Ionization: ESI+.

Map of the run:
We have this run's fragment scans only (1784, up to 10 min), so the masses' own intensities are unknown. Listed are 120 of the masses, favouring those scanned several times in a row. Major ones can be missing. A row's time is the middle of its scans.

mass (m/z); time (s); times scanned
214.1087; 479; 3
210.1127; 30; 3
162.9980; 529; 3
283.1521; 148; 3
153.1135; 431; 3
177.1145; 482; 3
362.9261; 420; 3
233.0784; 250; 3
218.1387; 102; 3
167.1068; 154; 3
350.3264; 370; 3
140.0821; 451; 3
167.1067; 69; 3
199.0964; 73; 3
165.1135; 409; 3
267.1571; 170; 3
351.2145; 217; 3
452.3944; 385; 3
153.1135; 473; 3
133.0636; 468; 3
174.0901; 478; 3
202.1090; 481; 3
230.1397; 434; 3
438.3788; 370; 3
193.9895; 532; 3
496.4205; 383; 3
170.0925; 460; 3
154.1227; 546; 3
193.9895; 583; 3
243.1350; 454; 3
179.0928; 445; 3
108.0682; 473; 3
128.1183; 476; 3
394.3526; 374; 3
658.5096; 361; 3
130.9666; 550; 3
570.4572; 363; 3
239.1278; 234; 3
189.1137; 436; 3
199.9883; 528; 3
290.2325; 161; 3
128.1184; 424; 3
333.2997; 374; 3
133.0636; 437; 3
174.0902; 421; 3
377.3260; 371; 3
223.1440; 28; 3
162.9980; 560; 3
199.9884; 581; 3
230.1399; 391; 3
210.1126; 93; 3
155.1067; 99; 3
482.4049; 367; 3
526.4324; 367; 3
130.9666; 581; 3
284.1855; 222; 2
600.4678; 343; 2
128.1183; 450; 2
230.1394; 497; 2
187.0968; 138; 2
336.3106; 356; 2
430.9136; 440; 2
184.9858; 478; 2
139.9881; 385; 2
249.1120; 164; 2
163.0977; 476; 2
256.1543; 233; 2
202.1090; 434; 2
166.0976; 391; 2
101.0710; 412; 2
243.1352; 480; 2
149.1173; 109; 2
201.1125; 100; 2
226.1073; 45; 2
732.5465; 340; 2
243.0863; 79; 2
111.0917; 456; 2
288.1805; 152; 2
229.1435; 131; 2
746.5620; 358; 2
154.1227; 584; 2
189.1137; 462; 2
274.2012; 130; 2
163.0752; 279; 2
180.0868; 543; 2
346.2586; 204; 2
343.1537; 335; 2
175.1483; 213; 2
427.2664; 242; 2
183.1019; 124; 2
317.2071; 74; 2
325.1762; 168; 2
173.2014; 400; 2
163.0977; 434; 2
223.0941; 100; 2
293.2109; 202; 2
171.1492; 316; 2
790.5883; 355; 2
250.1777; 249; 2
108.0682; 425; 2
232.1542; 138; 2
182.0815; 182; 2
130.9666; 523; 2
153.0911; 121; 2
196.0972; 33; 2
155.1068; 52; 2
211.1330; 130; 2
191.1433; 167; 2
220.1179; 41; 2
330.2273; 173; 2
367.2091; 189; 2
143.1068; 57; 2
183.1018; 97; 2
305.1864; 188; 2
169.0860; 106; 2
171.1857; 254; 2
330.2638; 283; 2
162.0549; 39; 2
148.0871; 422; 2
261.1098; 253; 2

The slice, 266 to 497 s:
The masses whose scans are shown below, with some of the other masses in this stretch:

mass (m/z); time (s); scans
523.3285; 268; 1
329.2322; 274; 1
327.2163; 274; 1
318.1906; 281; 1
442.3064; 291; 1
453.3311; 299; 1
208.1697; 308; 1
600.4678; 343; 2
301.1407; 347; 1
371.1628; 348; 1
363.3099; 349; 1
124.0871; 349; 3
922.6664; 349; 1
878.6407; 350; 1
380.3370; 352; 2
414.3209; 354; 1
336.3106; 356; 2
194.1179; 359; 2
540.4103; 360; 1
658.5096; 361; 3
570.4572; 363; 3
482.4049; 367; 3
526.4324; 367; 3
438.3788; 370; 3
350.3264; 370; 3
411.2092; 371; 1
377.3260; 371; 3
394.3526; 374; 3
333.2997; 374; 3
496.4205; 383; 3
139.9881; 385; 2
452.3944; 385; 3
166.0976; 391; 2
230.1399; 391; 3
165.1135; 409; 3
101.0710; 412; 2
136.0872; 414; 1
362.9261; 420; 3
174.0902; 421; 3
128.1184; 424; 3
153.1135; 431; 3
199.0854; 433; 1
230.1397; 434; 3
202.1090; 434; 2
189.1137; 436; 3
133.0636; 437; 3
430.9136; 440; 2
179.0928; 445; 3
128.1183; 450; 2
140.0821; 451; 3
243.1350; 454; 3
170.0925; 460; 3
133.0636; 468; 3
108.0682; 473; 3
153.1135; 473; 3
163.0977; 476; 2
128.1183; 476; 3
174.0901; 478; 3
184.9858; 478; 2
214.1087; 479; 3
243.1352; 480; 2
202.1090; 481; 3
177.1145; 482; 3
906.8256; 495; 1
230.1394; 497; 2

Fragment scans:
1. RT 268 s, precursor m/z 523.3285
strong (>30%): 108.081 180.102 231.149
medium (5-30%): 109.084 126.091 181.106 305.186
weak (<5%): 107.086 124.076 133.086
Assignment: Formula candidates: C30H43N4O4+ 0.08. Low-mass fragments fit 126.091 C7H12NO+, 108.081 C7H10N+.

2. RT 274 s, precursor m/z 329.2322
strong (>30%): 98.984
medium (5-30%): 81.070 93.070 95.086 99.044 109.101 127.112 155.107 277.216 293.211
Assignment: Best ion formula, uncertain: C18H33O5+. Estimated probability 0.82.
Peaks:
81.070: C6H9+
93.070: C7H9+
95.086: C7H11+
99.044: C5H7O2+
109.101: C8H13+
127.112: C8H15O+
155.107: C9H15O2+
293.211: C18H29O3+

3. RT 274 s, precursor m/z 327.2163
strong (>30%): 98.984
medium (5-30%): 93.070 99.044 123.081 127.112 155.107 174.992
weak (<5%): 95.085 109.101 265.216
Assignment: Best ion formula, uncertain: C18H31O5+. Some main peaks are unassigned, so the spectrum may be mixed.

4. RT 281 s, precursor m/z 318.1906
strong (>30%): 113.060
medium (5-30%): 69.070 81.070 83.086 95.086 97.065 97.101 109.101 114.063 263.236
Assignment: Best ion formula, uncertain: C15H28NO6+. A better scan would help confirm this. Estimated probability 0.83.
Peaks:
69.070: C5H9+
81.070: C6H9+
83.086: C6H11+
95.086: C7H11+
97.065: C6H9O+
97.101: C7H13+
109.101: C8H13+
113.060: C6H9O2+

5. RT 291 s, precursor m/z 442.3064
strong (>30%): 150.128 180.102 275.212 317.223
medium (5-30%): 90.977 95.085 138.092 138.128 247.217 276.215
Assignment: Ion C26H40N3O3+, likely [M+H]+ of C26H39N3O3; structure open. Estimated probability 0.75.
Peaks:
95.085: C7H11+
138.092: C8H12NO+
138.128: C9H16N+
150.128: C10H16N+
180.102: C10H14NO2+
247.217: C16H27N2+
275.212: C17H27N2O+
317.223: C19H29N2O2+

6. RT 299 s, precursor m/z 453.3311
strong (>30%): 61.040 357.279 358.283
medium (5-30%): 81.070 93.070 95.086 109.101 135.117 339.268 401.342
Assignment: Formula candidates: C25H45N2O5+ 0.19. Low-mass fragments fit 135.117 C10H15+, 109.101 C8H13+, 95.086 C7H11+, 93.070 C7H9+, 81.070 C6H9+.

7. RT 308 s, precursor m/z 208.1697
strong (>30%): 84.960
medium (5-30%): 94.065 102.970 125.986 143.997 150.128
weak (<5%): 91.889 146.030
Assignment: Best ion formula, uncertain: C13H22NO+. The call may need more than this one scan. Some main peaks are unassigned, so the spectrum may be mixed.

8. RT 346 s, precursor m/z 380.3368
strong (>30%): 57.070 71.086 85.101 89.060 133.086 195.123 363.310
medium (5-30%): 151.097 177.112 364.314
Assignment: Likely 3,6,9,12-Tetraoxatetracosan-1-ol, CCCCCCCCCCCCOCCOCCOCCOCCO or a close isomer (C20H42O5, [M+NH4]+). Estimated probability 0.79. Class: Organooxygen compounds.
Peaks:
57.070: C4H9+
71.086: C5H11+
85.101: C6H13+
151.097: C6H15O4+
195.123: C8H19O5+
363.310: C20H43O5+

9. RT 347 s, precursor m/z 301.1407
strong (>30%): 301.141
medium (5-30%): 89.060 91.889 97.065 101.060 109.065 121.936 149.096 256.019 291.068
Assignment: Best ion formula, uncertain: C16H22NaO4+. Estimated probability 0.51.
Peaks:
97.065: C6H9O+
101.060: C5H9O2+
109.065: C7H9O+
149.096: C10H13O+
301.141: C16H22NaO4+ precursor
Candidates for C16H22O4 [M+Na]+, with the chance of each:
methyl (E)-3-[4-(6-hydroxyhexoxy)phenyl]prop-2-enoate, COC(=O)C=Cc1ccc(OCCCCCCO)cc1 12%
none of these 88%

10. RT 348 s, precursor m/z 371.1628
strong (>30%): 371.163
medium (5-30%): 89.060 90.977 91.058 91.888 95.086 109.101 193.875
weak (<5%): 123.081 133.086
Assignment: Best ion formula, uncertain: C25H23O3+. Possibly formed in the source.

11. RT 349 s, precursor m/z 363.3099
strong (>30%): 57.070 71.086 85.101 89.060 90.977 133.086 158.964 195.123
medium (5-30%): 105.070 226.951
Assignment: Appears at about the same time as scan 8, and the two masses fit one molecule, C20H42O5, as [M+NH4]+ there and [M+H]+ here. Tentatively 3,6,9,12-Tetraoxatetracosan-1-ol, CCCCCCCCCCCCOCCOCCOCCOCCO or a related isomer (C20H42O5, [M+H]+). Estimated probability 0.59.
Peaks:
57.070: C4H9+
71.086: C5H11+
85.101: C6H13+
105.070: C8H9+
195.123: C8H19O5+

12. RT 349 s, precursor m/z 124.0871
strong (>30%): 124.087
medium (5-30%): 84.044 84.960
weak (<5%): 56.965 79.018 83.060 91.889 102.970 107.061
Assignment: Best ion formula, uncertain: C6H10N3+. Possibly formed in the source.

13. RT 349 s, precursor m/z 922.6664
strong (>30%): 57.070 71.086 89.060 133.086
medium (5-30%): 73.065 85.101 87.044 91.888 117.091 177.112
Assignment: Tentatively CCCCCCCCCCCCCOCCOCCOCCOCCOCCOCCOCCOCCOCCOCCOCCOCCOCCOCCOCCOCCO or a related isomer (C45H92O17, [M+NH4]+). Estimated probability 0.51.
Peaks:
57.070: C4H9+
71.086: C5H11+
73.065: C4H9O+
85.101: C6H13+
87.044: C4H7O2+
89.060: C4H9O2+
117.091: C6H13O2+
133.086: C6H13O3+
177.112: C8H17O4+
Candidates for C45H92O17 [M+NH4]+, with the chance of each:
CCCCCCCCCCCCCOCCOCCOCCOCCOCCOCCOCCOCCOCCOCCOCCOCCOCCOCCOCCOCCO 33%
CC(C)CCCCCCCCCCOCCOCCOCCOCCOCCOCCOCCOCCOCCOCCOCCOCCOCCOCCOCCOCCO 9%
none of these 58%

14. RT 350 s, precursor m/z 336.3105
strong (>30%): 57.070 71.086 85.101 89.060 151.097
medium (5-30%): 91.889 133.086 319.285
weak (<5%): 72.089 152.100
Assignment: Likely Triethylene Glycol Monododecyl Ether, CCCCCCCCCCCCOCCOCCOCCO or a close isomer (C18H38O4, [M+NH4]+). Estimated probability 0.78.
Peaks:
57.070: C4H9+
71.086: C5H11+
85.101: C6H13+
151.097: C6H15O4+
319.285: C18H39O4+

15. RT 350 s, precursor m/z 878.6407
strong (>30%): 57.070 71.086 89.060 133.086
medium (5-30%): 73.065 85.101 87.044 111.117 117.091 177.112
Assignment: Tentatively CCCCCCCCCCCCCOCCOCCOCCOCCOCCOCCOCCOCCOCCOCCOCCOCCOCCOCCOCCO or a related isomer (C43H88O16, [M+NH4]+). Estimated probability 0.51.
Peaks:
57.070: C4H9+
71.086: C5H11+
73.065: C4H9O+
85.101: C6H13+
87.044: C4H7O2+
89.060: C4H9O2+
111.117: C8H15+
117.091: C6H13O2+
133.086: C6H13O3+
177.112: C8H17O4+
Candidates for C43H88O16 [M+NH4]+, with the chance of each:
CCCCCCCCCCCCCOCCOCCOCCOCCOCCOCCOCCOCCOCCOCCOCCOCCOCCOCCOCCO 28%
CC(C)CCCCCCCCCCOCCOCCOCCOCCOCCOCCOCCOCCOCCOCCOCCOCCOCCOCCOCCO 7%
none of these 65%

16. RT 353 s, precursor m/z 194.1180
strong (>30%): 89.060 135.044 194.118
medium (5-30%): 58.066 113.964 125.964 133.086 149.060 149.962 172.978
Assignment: Best ion formula, uncertain: C11H16NO2+. A better scan would help confirm this.

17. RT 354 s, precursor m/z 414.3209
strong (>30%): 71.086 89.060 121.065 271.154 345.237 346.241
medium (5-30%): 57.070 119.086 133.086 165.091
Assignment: Composition C23H44NO5+; not identified further. Estimated probability 0.99.
Peaks:
57.070: C4H9+
71.086: C5H11+
119.086: C9H11+
121.065: C8H9O+
165.091: C10H13O2+
271.154: C14H23O5+

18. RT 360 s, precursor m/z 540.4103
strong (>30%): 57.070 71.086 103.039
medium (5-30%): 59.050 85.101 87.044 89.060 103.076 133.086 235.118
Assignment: Ion C27H58NO9+, likely [M+NH4]+ of C27H54O9; structure open. Estimated probability 0.78. Class: Carboxylic acids and derivatives.
Peaks:
57.070: C4H9+
59.050: C3H7O+
71.086: C5H11+
85.101: C6H13+
87.044: C4H7O2+
89.060: C4H9O2+
103.039: C4H7O3+
103.076: C5H11O2+
133.086: C6H13O3+
235.118: C10H19O6+
Candidates for C27H54O9 [M+NH4]+, with the chance of each:
CCCCCCCCCCCCCOCCOCCOCCOCCOCCOCCOCC(=O)O 12%
none of these 88%

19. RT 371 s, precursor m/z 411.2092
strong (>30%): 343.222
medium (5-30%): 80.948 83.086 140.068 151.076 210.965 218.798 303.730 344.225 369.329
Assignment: Low-mass fragments fit 151.076 C9H11O2+, 83.086 C6H11+.

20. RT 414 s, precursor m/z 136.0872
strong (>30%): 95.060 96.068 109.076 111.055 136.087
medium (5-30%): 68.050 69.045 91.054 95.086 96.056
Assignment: Best ion formula, uncertain: C7H10N3+. Estimated probability 0.82.
Peaks:
68.050: C4H6N+
69.045: C3H5N2+
95.060: C5H7N2+
96.056: C4H6N3+
109.076: C6H9N2+
136.087: C7H10N3+ precursor

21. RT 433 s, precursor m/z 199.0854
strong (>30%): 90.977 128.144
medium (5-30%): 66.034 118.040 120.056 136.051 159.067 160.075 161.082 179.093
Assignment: Low-mass fragments fit 159.067 C8H7N4+, 66.034 C4H4N+.

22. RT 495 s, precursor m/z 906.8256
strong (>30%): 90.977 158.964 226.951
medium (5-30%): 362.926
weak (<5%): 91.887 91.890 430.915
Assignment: Likely salt cluster ion. A better scan would help confirm this. Estimated probability 0.69.

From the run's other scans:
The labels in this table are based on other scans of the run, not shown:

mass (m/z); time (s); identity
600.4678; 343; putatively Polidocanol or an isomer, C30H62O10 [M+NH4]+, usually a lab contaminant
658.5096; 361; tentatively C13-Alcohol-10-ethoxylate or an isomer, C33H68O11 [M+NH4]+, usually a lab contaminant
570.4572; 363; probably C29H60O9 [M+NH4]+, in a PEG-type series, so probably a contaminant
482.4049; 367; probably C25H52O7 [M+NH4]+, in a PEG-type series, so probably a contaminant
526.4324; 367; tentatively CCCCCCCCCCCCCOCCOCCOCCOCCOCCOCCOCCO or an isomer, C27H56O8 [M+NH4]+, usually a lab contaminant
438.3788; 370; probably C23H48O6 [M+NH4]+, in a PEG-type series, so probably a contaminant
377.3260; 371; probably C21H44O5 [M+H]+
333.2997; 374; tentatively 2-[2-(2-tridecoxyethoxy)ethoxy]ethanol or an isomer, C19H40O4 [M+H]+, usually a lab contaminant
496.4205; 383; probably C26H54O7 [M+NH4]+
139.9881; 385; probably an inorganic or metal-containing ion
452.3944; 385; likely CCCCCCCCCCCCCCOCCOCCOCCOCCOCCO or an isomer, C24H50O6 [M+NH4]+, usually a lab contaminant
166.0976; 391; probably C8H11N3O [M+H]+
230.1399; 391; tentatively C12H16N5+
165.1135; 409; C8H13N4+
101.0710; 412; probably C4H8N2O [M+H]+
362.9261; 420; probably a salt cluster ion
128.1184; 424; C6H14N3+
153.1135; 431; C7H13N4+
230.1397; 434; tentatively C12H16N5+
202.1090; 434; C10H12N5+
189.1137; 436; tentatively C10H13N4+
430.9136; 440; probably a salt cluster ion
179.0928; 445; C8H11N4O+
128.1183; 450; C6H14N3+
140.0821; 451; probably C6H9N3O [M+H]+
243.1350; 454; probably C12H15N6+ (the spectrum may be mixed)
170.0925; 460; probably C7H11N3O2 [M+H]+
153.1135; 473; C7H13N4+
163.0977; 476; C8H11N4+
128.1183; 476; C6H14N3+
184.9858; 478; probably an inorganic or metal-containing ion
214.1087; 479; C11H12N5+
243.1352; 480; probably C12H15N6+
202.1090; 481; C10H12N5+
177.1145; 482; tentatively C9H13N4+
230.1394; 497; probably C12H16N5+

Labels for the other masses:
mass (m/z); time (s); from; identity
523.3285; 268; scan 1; unknown
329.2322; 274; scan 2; tentatively C18H33O5+
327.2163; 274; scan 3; tentatively C18H31O5+ (the spectrum may be mixed)
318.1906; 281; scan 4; tentatively C15H28NO6+
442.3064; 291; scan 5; probably C26H39N3O3 [M+H]+
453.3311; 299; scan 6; unknown
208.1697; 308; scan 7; tentatively C13H22NO+ (the spectrum may be mixed)
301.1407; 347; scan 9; tentatively C16H22NaO4+
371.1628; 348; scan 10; tentatively C25H23O3+
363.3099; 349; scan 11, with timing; probably [M+H]+ of the molecule that gives 380.3370 (likely 3,6,9,12-Tetraoxatetracosan-1-ol or an isomer), usually a lab contaminant
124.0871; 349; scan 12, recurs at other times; tentatively C6H10N3+ (perhaps background, or a peak's tail)
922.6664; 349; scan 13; tentatively CCCCCCCCCCCCCOCCOCCOCCOCCOCCOCCOCCOCCOCCOCCOCCOCCOCCOCCOCCOCCO or an isomer, C45H92O17 [M+NH4]+, usually a lab contaminant
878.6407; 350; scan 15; tentatively CCCCCCCCCCCCCOCCOCCOCCOCCOCCOCCOCCOCCOCCOCCOCCOCCOCCOCCOCCO or an isomer, C43H88O16 [M+NH4]+, usually a lab contaminant
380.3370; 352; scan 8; likely 3,6,9,12-Tetraoxatetracosan-1-ol or an isomer, C20H42O5 [M+NH4]+, usually a lab contaminant
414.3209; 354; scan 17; C23H44NO5+
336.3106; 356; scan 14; likely Triethylene Glycol Monododecyl Ether or an isomer, C18H38O4 [M+NH4]+, usually a lab contaminant
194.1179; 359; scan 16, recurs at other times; tentatively C11H16NO2+ (perhaps background, or a peak's tail)
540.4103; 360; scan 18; probably C27H54O9 [M+NH4]+
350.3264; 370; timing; probably [M+NH4]+ of the molecule that gives 333.2997 (tentatively 2-[2-(2-tridecoxyethoxy)ethoxy]ethanol or an isomer), usually a lab contaminant
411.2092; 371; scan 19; unknown
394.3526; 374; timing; probably [M+NH4]+ of the molecule that gives 377.3260 (C21H44O5)
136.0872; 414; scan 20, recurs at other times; tentatively C7H10N3+ (perhaps background, or a peak's tail)
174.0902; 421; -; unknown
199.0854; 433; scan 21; unknown
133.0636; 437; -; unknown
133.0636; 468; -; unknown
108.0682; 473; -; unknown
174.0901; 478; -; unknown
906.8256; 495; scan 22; probably a salt cluster ion

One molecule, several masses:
- At 352 s, 2 masses probably come from one molecule, likely 3,6,9,12-Tetraoxatetracosan-1-ol or an isomer (C20H42O5), usually a lab contaminant: 380.3370 [M+NH4]+ and 363.3099 [M+H]+.
- At 371 s, 2 masses probably come from one molecule, C21H44O5: 377.3260 [M+H]+ and 394.3526 [M+NH4]+.
- At 374 s, 2 masses probably come from one molecule, tentatively 2-[2-(2-tridecoxyethoxy)ethoxy]ethanol or an isomer (C19H40O4), usually a lab contaminant: 333.2997 [M+H]+ and 350.3264 [M+NH4]+.